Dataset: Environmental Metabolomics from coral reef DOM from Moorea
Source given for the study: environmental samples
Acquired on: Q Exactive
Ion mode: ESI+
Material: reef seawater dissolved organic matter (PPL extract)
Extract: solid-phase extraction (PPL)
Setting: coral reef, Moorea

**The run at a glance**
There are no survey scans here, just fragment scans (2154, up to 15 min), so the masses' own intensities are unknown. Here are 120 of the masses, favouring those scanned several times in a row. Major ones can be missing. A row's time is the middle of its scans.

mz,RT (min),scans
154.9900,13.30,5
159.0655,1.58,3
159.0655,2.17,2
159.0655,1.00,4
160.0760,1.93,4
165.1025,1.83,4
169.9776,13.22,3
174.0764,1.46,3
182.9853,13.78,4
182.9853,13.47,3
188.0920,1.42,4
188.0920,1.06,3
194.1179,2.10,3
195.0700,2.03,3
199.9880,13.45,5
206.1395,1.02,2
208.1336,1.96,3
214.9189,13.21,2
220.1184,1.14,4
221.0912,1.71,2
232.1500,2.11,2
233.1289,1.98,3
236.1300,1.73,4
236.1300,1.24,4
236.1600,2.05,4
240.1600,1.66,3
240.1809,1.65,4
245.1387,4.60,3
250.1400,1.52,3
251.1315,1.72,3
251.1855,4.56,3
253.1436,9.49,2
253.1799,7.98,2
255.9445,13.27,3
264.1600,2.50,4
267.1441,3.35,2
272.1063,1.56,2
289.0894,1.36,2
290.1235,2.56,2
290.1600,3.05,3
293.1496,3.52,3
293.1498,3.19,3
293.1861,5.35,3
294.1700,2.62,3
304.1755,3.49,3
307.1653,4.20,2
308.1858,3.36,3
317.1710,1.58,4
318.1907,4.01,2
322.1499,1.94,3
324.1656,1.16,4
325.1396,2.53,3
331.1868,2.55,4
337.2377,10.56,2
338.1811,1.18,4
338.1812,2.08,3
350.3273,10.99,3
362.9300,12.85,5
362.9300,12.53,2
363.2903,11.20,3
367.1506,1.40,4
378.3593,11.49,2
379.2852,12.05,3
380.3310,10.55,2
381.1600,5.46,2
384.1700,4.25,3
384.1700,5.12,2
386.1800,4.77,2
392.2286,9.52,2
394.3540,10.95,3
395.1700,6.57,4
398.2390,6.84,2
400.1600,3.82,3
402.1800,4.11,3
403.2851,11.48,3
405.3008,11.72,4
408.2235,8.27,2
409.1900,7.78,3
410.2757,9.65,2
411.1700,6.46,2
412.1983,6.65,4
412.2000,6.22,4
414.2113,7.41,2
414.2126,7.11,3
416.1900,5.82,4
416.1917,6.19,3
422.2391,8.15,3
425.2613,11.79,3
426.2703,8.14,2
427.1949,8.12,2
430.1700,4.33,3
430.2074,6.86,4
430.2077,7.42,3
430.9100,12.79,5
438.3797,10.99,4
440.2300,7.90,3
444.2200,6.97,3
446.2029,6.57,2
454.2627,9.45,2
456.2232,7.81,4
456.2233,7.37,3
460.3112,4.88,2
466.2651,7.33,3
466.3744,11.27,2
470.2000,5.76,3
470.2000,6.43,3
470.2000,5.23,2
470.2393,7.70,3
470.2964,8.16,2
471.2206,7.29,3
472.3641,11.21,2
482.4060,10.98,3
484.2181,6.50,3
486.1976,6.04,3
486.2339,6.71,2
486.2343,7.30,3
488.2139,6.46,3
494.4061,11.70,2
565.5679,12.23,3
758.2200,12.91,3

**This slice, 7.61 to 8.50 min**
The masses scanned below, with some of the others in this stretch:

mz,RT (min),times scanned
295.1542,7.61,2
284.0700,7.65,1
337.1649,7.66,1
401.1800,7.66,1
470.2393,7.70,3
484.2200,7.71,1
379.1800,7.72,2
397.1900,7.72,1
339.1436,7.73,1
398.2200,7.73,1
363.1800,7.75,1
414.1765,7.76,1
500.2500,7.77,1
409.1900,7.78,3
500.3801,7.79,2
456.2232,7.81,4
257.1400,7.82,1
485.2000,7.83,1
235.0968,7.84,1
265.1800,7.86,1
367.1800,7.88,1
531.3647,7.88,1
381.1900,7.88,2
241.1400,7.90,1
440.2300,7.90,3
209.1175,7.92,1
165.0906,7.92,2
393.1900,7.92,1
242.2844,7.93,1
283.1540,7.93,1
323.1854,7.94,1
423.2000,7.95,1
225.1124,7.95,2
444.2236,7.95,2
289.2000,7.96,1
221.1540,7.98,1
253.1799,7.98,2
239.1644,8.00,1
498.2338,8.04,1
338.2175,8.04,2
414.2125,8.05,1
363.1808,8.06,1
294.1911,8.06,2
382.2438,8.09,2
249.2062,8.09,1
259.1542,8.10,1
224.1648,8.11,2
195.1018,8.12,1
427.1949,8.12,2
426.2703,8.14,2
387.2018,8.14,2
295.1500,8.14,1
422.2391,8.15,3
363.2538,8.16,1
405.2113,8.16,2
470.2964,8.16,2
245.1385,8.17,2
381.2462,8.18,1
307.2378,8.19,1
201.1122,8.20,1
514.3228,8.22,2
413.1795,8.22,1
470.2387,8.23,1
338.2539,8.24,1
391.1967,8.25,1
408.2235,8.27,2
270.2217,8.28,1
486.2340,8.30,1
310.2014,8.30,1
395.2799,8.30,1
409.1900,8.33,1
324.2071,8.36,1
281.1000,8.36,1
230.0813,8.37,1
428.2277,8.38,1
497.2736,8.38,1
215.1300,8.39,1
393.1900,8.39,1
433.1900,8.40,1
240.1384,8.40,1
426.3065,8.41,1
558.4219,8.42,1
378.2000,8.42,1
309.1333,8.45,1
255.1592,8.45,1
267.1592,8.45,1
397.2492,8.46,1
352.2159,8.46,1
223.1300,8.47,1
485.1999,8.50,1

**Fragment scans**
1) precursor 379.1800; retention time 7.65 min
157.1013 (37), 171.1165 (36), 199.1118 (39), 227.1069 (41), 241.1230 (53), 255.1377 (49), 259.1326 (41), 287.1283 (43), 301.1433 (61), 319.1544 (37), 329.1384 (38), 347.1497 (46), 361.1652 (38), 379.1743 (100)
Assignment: Probably not a sample metabolite as such: calcium adduct ion, CaC16H34NO4Cl+.

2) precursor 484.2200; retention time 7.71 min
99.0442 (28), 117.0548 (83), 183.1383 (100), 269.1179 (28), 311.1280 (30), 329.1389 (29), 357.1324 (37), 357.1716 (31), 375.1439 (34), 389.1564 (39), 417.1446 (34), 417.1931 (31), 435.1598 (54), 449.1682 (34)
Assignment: Likely formula C23H30O10 ([M+NH4]+, ion C23H34NO10+). This scan alone may not settle the call.
Fragment ions: m/z 375.1439 C20H23O7+; m/z 183.1383 C11H19O2+; m/z 117.0548 C5H9O3+; m/z 99.0442 C5H7O2+

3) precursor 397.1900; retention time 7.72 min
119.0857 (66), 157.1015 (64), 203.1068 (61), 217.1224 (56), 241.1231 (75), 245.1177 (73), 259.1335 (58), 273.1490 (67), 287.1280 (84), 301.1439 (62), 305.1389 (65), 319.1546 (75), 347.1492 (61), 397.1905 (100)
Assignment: Probably not a sample metabolite as such: calcium adduct ion, CaC16H36NO5Cl+.

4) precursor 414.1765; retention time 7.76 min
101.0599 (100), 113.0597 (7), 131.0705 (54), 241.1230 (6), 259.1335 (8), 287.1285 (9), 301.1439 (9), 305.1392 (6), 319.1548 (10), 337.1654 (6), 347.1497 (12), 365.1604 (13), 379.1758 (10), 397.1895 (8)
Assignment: Formula candidates: C19H28NO9+ 0.79. The first would be C19H24O9 as [M+NH4]+. Under C19H28NO9+: fragment formulas: 337.1654 C18H25O6+, 319.1548 C18H23O5+, 305.1392 C17H21O5+, 301.1439 C18H21O4+, 287.1285 C17H19O4+, 259.1335 C16H19O3+, 241.1230 C16H17O2+, 131.0705 C6H11O3+, 113.0597 C6H9O2+, 101.0599 C5H9O2+. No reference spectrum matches.

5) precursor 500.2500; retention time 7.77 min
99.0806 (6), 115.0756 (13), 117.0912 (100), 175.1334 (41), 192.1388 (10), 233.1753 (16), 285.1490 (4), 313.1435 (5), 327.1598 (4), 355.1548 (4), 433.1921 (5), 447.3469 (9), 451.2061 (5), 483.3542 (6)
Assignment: Tentative composition C24H38NO10+. This scan alone may not settle the call.
Fragment ions: m/z 355.1548 C21H23O5+; m/z 233.1753 C12H25O4+; m/z 192.1388 C12H18NO+; m/z 175.1334 C9H19O3+; m/z 117.0912 C6H13O2+; m/z 115.0756 C6H11O2+; m/z 99.0806 C6H11O+

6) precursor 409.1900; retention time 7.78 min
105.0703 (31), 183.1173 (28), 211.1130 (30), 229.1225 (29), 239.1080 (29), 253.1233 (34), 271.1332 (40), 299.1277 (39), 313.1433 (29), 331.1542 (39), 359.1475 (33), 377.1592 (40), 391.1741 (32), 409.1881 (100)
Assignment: Probably not a sample metabolite as such: calcium adduct ion, CaC17H36NO5Cl+.

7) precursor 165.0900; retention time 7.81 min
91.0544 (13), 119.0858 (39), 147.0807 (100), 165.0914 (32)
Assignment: By mass alone: 119.0858 C9H11+, 91.0544 C7H7+. No formula scored well. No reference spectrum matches.

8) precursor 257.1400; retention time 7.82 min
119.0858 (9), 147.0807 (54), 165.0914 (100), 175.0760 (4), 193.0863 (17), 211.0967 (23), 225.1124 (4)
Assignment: By mass alone: 165.0914 C10H13O2+, 119.0858 C9H11+. No formula scored well. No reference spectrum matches.

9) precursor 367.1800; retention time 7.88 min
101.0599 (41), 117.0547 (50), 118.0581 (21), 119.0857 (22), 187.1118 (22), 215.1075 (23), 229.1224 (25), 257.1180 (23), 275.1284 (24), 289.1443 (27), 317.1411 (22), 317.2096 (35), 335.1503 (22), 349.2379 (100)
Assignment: By mass alone: 119.0857 C9H11+, 117.0547 C5H9O3+, 101.0599 C5H9O2+. No formula scored well. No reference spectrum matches.

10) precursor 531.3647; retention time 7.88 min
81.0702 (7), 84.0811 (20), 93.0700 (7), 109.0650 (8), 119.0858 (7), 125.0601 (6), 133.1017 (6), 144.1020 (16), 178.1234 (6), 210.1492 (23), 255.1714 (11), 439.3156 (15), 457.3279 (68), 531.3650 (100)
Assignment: Tentative composition C27H51N2O8+.
Fragment ions: m/z 531.3650 C27H51N2O8+ precursor; m/z 457.3279 C24H45N2O6+; m/z 255.1714 C13H23N2O3+; m/z 210.1492 C12H20NO2+; m/z 178.1234 C11H16NO+; m/z 144.1020 C7H14NO2+; m/z 133.1017 C10H13+; m/z 125.0601 C7H9O2+; m/z 119.0858 C9H11+; m/z 109.0650 C7H9O+; m/z 93.0700 C7H9+; m/z 84.0811 C5H10N+; m/z 81.0702 C6H9+

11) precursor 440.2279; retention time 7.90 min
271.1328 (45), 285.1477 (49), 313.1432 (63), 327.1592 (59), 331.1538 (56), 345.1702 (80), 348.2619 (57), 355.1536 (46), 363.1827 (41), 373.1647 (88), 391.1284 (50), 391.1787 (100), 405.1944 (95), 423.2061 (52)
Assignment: Likely formula C22H30O8 ([M+NH4]+, ion C22H34NO8+). This scan alone may not settle the call.
Fragment ions: m/z 373.1647 C21H25O6+; m/z 355.1536 C21H23O5+; m/z 345.1702 C20H25O5+; m/z 331.1538 C19H23O5+; m/z 327.1592 C20H23O4+; m/z 313.1432 C19H21O4+

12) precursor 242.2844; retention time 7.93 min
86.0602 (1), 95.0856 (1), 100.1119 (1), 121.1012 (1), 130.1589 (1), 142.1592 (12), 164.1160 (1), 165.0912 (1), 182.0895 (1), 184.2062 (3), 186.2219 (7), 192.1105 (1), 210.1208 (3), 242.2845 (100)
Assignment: Likely Tetrabutylammonium, CCCC[N+](CCCC)(CCCC)CCCC or a close isomer (C16H36N, [M]+). Likely class: Organonitrogen compounds.
Fragment ions: m/z 242.2845 C16H36N+ precursor; m/z 186.2219 C12H28N+; m/z 184.2062 C12H26N+; m/z 142.1592 C9H20N+; m/z 130.1589 C8H20N+; m/z 100.1119 C6H14N+
Structure candidates for C16H36N [M]+, most likely first: Tetrabutylammonium, CCCC[N+](CCCC)(CCCC)CCCC 0.42; something else 0.58

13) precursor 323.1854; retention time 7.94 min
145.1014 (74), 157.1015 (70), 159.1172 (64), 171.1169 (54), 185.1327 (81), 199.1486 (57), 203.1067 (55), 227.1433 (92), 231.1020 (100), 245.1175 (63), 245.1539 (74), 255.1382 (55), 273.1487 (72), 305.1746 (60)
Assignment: Likely formula C18H26O5 ([M+H]+, ion C18H27O5+).
Fragment ions: m/z 305.1746 C18H25O4+; m/z 273.1487 C17H21O3+; m/z 255.1382 C17H19O2+; m/z 245.1539 C16H21O2+; m/z 245.1175 C15H17O3+; m/z 227.1433 C16H19O+; m/z 203.1067 C13H15O2+; m/z 199.1486 C15H19+; m/z 185.1327 C14H17+; m/z 171.1169 C13H15+; m/z 159.1172 C12H15+; m/z 157.1015 C12H13+; m/z 145.1014 C11H13+

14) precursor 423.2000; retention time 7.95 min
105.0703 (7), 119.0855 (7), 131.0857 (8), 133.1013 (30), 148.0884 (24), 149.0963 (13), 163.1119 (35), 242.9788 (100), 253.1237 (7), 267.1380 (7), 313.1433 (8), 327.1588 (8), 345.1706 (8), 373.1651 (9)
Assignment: Tentative composition C20H32NaO8+. This ion alone may not settle the call.
Fragment ions: m/z 345.1706 C20H25O5+; m/z 327.1588 C20H23O4+; m/z 313.1433 C19H21O4+; m/z 267.1380 C18H19O2+; m/z 253.1237 C17H17O2+; m/z 163.1119 C11H15O+; m/z 149.0963 C10H13O+; m/z 148.0884 C10H12O+•; m/z 133.1013 C10H13+; m/z 131.0857 C10H11+; m/z 119.0855 C9H11+; m/z 105.0703 C8H9+

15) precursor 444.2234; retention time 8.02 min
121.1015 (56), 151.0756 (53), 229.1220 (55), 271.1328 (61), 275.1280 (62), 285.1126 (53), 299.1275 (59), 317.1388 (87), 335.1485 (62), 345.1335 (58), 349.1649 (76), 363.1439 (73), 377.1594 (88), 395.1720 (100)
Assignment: Likely formula C21H30O9 ([M+NH4]+, ion C21H34NO9+).
Fragment ions: m/z 377.1594 C20H25O7+; m/z 363.1439 C19H23O7+; m/z 349.1649 C19H25O6+; m/z 345.1335 C19H21O6+; m/z 335.1485 C18H23O6+; m/z 317.1388 C18H21O5+; m/z 299.1275 C18H19O4+; m/z 229.1220 C15H17O2+; m/z 151.0756 C9H11O2+; m/z 121.1015 C9H13+

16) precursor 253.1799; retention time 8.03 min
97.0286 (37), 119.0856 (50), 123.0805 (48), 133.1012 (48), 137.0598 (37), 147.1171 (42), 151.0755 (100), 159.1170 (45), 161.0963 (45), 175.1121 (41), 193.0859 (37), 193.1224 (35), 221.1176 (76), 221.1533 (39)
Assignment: Likely formula C15H24O3 ([M+H]+, ion C15H25O3+).
Fragment ions: m/z 221.1533 C14H21O2+; m/z 193.1224 C12H17O2+; m/z 175.1121 C12H15O+; m/z 159.1170 C12H15+; m/z 151.0755 C9H11O2+; m/z 147.1171 C11H15+; m/z 137.0598 C8H9O2+; m/z 133.1012 C10H13+; m/z 123.0805 C8H11O+; m/z 119.0856 C9H11+; m/z 97.0286 C5H5O2+

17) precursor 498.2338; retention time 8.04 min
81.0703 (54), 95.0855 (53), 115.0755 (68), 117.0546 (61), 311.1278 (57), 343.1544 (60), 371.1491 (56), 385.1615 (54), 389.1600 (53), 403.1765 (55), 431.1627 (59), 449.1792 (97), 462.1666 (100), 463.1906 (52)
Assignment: Tentative composition C24H36NO10+.
Fragment ions: m/z 403.1765 C22H27O7+; m/z 389.1600 C21H25O7+; m/z 371.1491 C21H23O6+; m/z 117.0546 C5H9O3+; m/z 115.0755 C6H11O2+; m/z 95.0855 C7H11+; m/z 81.0703 C6H9+

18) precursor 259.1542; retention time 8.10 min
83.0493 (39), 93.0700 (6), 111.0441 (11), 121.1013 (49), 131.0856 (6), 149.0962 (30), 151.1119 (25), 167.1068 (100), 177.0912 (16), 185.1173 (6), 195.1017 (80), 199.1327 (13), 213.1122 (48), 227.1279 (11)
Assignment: Tentatively dimethyl 4-oxoundecanedioate, COC(=O)CCCCCCC(=O)CCC(=O)OC or a related isomer (C13H22O5, [M+H]+).
Fragment ions: m/z 227.1279 C12H19O4+; m/z 213.1122 C11H17O4+; m/z 199.1327 C11H19O3+; m/z 195.1017 C11H15O3+; m/z 185.1173 C10H17O3+; m/z 177.0912 C11H13O2+; m/z 167.1068 C10H15O2+; m/z 151.1119 C10H15O+; m/z 149.0962 C10H13O+; m/z 131.0856 C10H11+; m/z 121.1013 C9H13+; m/z 111.0441 C6H7O2+; m/z 93.0700 C7H9+; m/z 83.0493 C5H7O+
Structure candidates for C13H22O5 [M+H]+, most likely first: dimethyl 4-oxoundecanedioate, COC(=O)CCCCCCC(=O)CCC(=O)OC 0.14; something else 0.86

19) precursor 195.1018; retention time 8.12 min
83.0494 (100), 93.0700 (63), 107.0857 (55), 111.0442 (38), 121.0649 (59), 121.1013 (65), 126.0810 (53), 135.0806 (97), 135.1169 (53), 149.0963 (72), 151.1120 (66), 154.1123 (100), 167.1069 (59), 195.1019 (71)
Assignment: Composition C11H15O3+; not identified further.
Fragment ions: m/z 195.1019 C11H15O3+ precursor; m/z 167.1069 C10H15O2+; m/z 151.1120 C10H15O+; m/z 149.0963 C10H13O+; m/z 135.0806 C9H11O+; m/z 121.1013 C9H13+; m/z 121.0649 C8H9O+; m/z 111.0442 C6H7O2+; m/z 107.0857 C8H11+; m/z 93.0700 C7H9+; m/z 83.0494 C5H7O+

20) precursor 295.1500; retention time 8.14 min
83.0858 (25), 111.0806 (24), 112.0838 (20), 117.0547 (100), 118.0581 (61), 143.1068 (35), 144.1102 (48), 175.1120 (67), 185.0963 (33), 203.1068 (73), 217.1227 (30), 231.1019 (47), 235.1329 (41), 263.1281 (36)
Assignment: By mass alone: 143.1068 C8H15O2+, 117.0547 C5H9O3+, 111.0806 C7H11O+, 83.0858 C6H11+. No formula scored well. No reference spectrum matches.

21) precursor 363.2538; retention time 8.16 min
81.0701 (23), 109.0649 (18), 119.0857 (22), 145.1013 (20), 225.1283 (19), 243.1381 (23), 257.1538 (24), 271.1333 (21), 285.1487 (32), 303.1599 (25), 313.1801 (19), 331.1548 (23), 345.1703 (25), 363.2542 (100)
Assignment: Tentative composition C22H35O4+.
Fragment ions: m/z 363.2542 C22H35O4+ precursor; m/z 145.1013 C11H13+; m/z 119.0857 C9H11+; m/z 109.0649 C7H9O+; m/z 81.0701 C6H9+
Structure candidates for C22H34O4 [M+H]+, most likely first: asperdiol acetate, C=C(C)C1CCC(C)=CCCC2(C)OC2CCC(COC(C)=O)=CC1O 0.13; Epoxypholamin D, (rel)-, C=C1C(O)C(O)C2(CC3C(C)=CCC4C(C)(C)CCCC34C)OC2C1O 0.05; something else 0.82

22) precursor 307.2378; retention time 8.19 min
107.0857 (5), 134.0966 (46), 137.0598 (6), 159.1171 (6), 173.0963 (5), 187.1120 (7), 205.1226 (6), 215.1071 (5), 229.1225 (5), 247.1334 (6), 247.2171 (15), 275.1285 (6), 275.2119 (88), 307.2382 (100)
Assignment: Precursor loses CH4O to 275.2119, C2H4O2 to 247.2171. By mass alone: 159.1171 C12H15+, 137.0598 C8H9O2+, 134.0966 C9H12N+, 107.0857 C8H11+. Formula candidates: C18H31N2O2+ 0.12. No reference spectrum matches.

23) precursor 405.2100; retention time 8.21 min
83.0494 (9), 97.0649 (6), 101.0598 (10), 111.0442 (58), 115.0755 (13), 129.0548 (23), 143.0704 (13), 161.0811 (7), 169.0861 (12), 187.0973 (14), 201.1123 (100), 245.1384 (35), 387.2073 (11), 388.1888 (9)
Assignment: By mass alone: 161.0811 C7H13O4+, 143.0704 C7H11O3+, 129.0548 C6H9O3+, 115.0755 C6H11O2+, 111.0442 C6H7O2+, 101.0598 C5H9O2+, 97.0649 C6H9O+, 83.0494 C5H7O+. No formula scored well. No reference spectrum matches.

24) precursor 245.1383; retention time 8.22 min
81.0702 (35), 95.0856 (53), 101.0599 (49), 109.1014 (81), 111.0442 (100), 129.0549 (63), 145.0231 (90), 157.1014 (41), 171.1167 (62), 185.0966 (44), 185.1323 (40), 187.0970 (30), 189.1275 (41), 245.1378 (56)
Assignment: Tentative composition C12H21O5+. This scan alone may not settle the call.
Fragment ions: m/z 245.1378 C12H21O5+ precursor; m/z 187.0970 C9H15O4+; m/z 129.0549 C6H9O3+; m/z 111.0442 C6H7O2+; m/z 109.1014 C8H13+; m/z 101.0599 C5H9O2+; m/z 95.0856 C7H11+; m/z 81.0702 C6H9+

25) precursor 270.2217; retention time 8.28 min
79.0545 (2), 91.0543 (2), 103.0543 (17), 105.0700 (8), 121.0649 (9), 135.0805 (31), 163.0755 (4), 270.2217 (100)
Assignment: By mass alone: 105.0700 C8H9+, 103.0543 C8H7+, 91.0543 C7H7+, 79.0545 C6H7+. No formula scored well. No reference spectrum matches.

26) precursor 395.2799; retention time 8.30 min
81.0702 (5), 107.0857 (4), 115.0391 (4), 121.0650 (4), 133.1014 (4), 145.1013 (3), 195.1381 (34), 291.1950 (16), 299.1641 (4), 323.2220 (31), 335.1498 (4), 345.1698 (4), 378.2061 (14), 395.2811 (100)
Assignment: Likely formula C23H38O5 ([M+H]+, ion C23H39O5+).
Fragment ions: m/z 395.2811 C23H39O5+ precursor; m/z 323.2220 C19H31O4+; m/z 291.1950 C18H27O3+; m/z 195.1381 C12H19O2+; m/z 145.1013 C11H13+; m/z 133.1014 C10H13+; m/z 121.0650 C8H9O+; m/z 115.0391 C5H7O3+; m/z 107.0857 C8H11+; m/z 81.0702 C6H9+

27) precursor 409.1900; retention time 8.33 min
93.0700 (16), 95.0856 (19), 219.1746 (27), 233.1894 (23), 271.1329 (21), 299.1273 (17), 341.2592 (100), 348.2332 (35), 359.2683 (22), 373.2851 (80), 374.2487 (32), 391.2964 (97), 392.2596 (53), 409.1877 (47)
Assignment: By mass alone: 95.0856 C7H11+, 93.0700 C7H9+. No formula scored well. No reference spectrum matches.

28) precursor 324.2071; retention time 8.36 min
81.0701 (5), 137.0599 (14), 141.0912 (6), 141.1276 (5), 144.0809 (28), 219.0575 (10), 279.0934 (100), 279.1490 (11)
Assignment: Precursor loses C2H7N to 279.1490. By mass alone: 144.0809 C10H10N+, 81.0701 C6H9+. No formula scored well. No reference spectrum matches.

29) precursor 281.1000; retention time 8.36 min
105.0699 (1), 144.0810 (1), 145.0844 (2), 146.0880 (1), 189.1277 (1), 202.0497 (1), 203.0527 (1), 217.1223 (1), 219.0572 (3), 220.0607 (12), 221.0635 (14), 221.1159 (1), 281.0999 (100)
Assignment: Precursor loses C6H6 to 203.0527. By mass alone: 144.0810 C10H10N+, 105.0699 C8H9+. No formula scored well. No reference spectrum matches.

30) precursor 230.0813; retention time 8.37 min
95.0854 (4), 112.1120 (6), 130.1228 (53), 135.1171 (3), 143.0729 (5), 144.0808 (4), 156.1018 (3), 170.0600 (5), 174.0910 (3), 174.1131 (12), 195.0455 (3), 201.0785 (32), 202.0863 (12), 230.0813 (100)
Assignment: Precursor loses CO to 202.0863. By mass alone: 156.1018 C8H14NO2+, 144.0808 C10H10N+. No formula scored well. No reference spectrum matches.

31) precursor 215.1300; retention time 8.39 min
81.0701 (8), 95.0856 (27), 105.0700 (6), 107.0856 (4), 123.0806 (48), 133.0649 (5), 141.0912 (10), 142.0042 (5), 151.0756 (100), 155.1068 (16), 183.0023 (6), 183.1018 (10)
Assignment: By mass alone: 95.0856 C7H11+, 81.0701 C6H9+. No formula scored well. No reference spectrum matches.

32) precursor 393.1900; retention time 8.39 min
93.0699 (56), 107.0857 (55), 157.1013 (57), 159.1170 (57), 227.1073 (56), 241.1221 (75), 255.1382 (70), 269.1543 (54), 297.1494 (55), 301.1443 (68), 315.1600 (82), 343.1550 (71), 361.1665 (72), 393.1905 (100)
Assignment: Likely formula C21H28O7 ([M+H]+, ion C21H29O7+).
Fragment ions: m/z 393.1905 C21H29O7+ precursor; m/z 343.1550 C20H23O5+; m/z 315.1600 C19H23O4+; m/z 301.1443 C18H21O4+; m/z 297.1494 C19H21O3+; m/z 269.1543 C18H21O2+; m/z 255.1382 C17H19O2+; m/z 241.1221 C16H17O2+; m/z 227.1073 C15H15O2+; m/z 159.1170 C12H15+; m/z 157.1013 C12H13+; m/z 107.0857 C8H11+; m/z 93.0699 C7H9+

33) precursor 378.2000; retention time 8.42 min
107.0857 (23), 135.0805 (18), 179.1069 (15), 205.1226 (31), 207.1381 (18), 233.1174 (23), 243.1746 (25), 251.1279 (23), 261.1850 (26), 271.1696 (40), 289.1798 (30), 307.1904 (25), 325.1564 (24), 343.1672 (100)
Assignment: By mass alone: 135.0805 C9H11O+, 107.0857 C8H11+. No formula scored well. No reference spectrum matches.

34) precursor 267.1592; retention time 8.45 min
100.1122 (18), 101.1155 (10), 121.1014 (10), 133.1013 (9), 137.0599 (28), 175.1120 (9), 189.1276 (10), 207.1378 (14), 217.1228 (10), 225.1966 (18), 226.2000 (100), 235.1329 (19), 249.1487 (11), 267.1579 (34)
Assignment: Composition C15H23O4+; not identified further.

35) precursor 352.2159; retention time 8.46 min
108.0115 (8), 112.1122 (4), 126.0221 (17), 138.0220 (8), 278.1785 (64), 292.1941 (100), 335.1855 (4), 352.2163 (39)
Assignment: Tentative composition C16H34NO5S+. This ion alone may not settle the call.
Fragment ions: m/z 352.2163 C16H34NO5S+ precursor; m/z 292.1941 C14H30NO3S+; m/z 278.1785 C13H28NO3S+; m/z 138.0220 C3H8NO3S+; m/z 126.0221 C2H8NO3S+; m/z 112.1122 C7H14N+; m/z 108.0115 C2H6NO2S+

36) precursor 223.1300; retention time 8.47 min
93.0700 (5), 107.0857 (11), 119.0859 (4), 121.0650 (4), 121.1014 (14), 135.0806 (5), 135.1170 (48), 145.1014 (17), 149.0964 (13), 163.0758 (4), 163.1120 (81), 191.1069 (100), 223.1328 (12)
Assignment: Tentative composition C11H20NaO3+. The call may need more than this one scan.
Fragment ions: m/z 223.1328 C11H20NaO3+ precursor; m/z 163.1120 C11H15O+; m/z 149.0964 C10H13O+; m/z 145.1014 C11H13+; m/z 135.1170 C10H15+; m/z 135.0806 C9H11O+; m/z 121.1014 C9H13+; m/z 121.0650 C8H9O+; m/z 119.0859 C9H11+; m/z 107.0857 C8H11+; m/z 93.0700 C7H9+

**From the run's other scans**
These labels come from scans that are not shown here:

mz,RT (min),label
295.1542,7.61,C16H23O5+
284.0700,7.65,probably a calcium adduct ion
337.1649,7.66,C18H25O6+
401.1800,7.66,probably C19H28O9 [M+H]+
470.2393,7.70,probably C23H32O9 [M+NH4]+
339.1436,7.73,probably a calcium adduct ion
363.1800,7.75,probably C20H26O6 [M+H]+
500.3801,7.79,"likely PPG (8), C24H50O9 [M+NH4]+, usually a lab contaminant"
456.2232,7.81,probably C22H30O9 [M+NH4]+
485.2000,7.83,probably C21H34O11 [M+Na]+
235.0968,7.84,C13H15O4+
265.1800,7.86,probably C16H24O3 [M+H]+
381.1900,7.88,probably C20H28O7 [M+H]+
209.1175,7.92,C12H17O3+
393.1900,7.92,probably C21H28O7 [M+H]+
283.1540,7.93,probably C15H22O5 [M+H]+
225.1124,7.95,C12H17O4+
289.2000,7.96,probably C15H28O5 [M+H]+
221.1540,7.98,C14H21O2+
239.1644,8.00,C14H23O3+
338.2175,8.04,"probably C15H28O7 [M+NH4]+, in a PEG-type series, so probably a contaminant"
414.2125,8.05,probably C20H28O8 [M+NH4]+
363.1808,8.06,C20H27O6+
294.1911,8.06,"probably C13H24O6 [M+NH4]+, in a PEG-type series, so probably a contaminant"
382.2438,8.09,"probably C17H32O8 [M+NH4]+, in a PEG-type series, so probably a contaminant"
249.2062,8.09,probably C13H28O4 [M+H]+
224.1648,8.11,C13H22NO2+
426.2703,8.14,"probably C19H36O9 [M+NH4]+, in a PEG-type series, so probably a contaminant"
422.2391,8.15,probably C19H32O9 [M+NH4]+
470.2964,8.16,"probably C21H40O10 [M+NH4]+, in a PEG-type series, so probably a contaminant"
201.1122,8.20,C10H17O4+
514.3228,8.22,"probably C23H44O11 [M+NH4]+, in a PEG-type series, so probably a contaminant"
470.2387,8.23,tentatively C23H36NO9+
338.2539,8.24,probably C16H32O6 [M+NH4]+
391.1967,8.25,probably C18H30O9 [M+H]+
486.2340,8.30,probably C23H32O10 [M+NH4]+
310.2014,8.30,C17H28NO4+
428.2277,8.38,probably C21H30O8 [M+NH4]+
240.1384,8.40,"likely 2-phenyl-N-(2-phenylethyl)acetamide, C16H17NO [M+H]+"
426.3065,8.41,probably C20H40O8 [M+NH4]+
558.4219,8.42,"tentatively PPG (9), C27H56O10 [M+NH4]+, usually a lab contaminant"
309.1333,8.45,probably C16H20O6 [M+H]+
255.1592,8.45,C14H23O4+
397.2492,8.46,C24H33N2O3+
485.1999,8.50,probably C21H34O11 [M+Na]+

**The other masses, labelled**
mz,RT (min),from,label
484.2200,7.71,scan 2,probably C23H30O10 [M+NH4]+
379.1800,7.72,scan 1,probably a calcium adduct ion
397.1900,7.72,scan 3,probably a calcium adduct ion
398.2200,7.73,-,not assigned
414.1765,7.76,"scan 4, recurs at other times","not assigned (perhaps background, or a peak's tail)"
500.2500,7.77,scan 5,tentatively C24H38NO10+
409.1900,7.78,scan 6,probably a calcium adduct ion
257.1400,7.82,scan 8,not assigned
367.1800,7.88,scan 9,not assigned
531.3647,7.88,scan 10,tentatively C27H51N2O8+
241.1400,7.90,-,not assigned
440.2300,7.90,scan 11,probably C22H30O8 [M+NH4]+
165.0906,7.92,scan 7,not assigned
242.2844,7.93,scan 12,"likely Tetrabutylammonium or an isomer, C16H36N [M]+, usually a lab contaminant"
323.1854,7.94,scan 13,probably C18H26O5 [M+H]+
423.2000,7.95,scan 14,tentatively C20H32NaO8+
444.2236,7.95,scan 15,probably C21H30O9 [M+NH4]+
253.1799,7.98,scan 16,probably C15H24O3 [M+H]+
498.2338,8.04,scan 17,tentatively C24H36NO10+
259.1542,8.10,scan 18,"tentatively dimethyl 4-oxoundecanedioate or an isomer, C13H22O5 [M+H]+"
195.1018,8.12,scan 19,C11H15O3+
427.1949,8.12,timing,probably [M+Na]+ of the molecule that gives 422.2391 (C19H32O9)
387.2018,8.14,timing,probably [M+H-H2O]+ of the molecule that gives 422.2391 (C19H32O9)
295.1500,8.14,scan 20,not assigned
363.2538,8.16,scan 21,tentatively C22H35O4+
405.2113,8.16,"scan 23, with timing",probably [M+H]+ of the molecule that gives 422.2391 (C19H32O9)
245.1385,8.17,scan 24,tentatively C12H21O5+
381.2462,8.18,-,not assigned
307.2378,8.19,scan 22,not assigned
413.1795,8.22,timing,probably [M+Na]+ of the molecule that gives 391.1967 (C18H30O9)
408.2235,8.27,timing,probably [M+NH4]+ of the molecule that gives 391.1967 (C18H30O9)
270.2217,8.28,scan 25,not assigned
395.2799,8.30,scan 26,probably C23H38O5 [M+H]+
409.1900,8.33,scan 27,not assigned
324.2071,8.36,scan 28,not assigned
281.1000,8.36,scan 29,not assigned
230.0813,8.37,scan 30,not assigned
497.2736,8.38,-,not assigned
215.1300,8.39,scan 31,not assigned
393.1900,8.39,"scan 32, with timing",probably [M+H-H2O]+ of the molecule that gives 428.2277 (C21H30O8)
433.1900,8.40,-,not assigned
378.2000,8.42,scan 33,not assigned
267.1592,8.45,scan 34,probably C15H23O4+
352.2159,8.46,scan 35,tentatively C16H34NO5S+
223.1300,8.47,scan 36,tentatively C11H20NaO3+

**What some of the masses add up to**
- At 8.15 min, 4 masses probably come from one molecule, C19H32O9: 422.2391 [M+NH4]+, 405.2113 [M+H]+, 427.1949 [M+Na]+ and 387.2018 [M+H-H2O]+.
- At 8.25 min, 3 masses probably come from one molecule, C18H30O9: 391.1967 [M+H]+, 413.1795 [M+Na]+ and 408.2235 [M+NH4]+.
- At 8.38 min, 2 masses probably come from one molecule, C21H30O8: 428.2277 [M+NH4]+ and 393.1900 [M+H-H2O]+.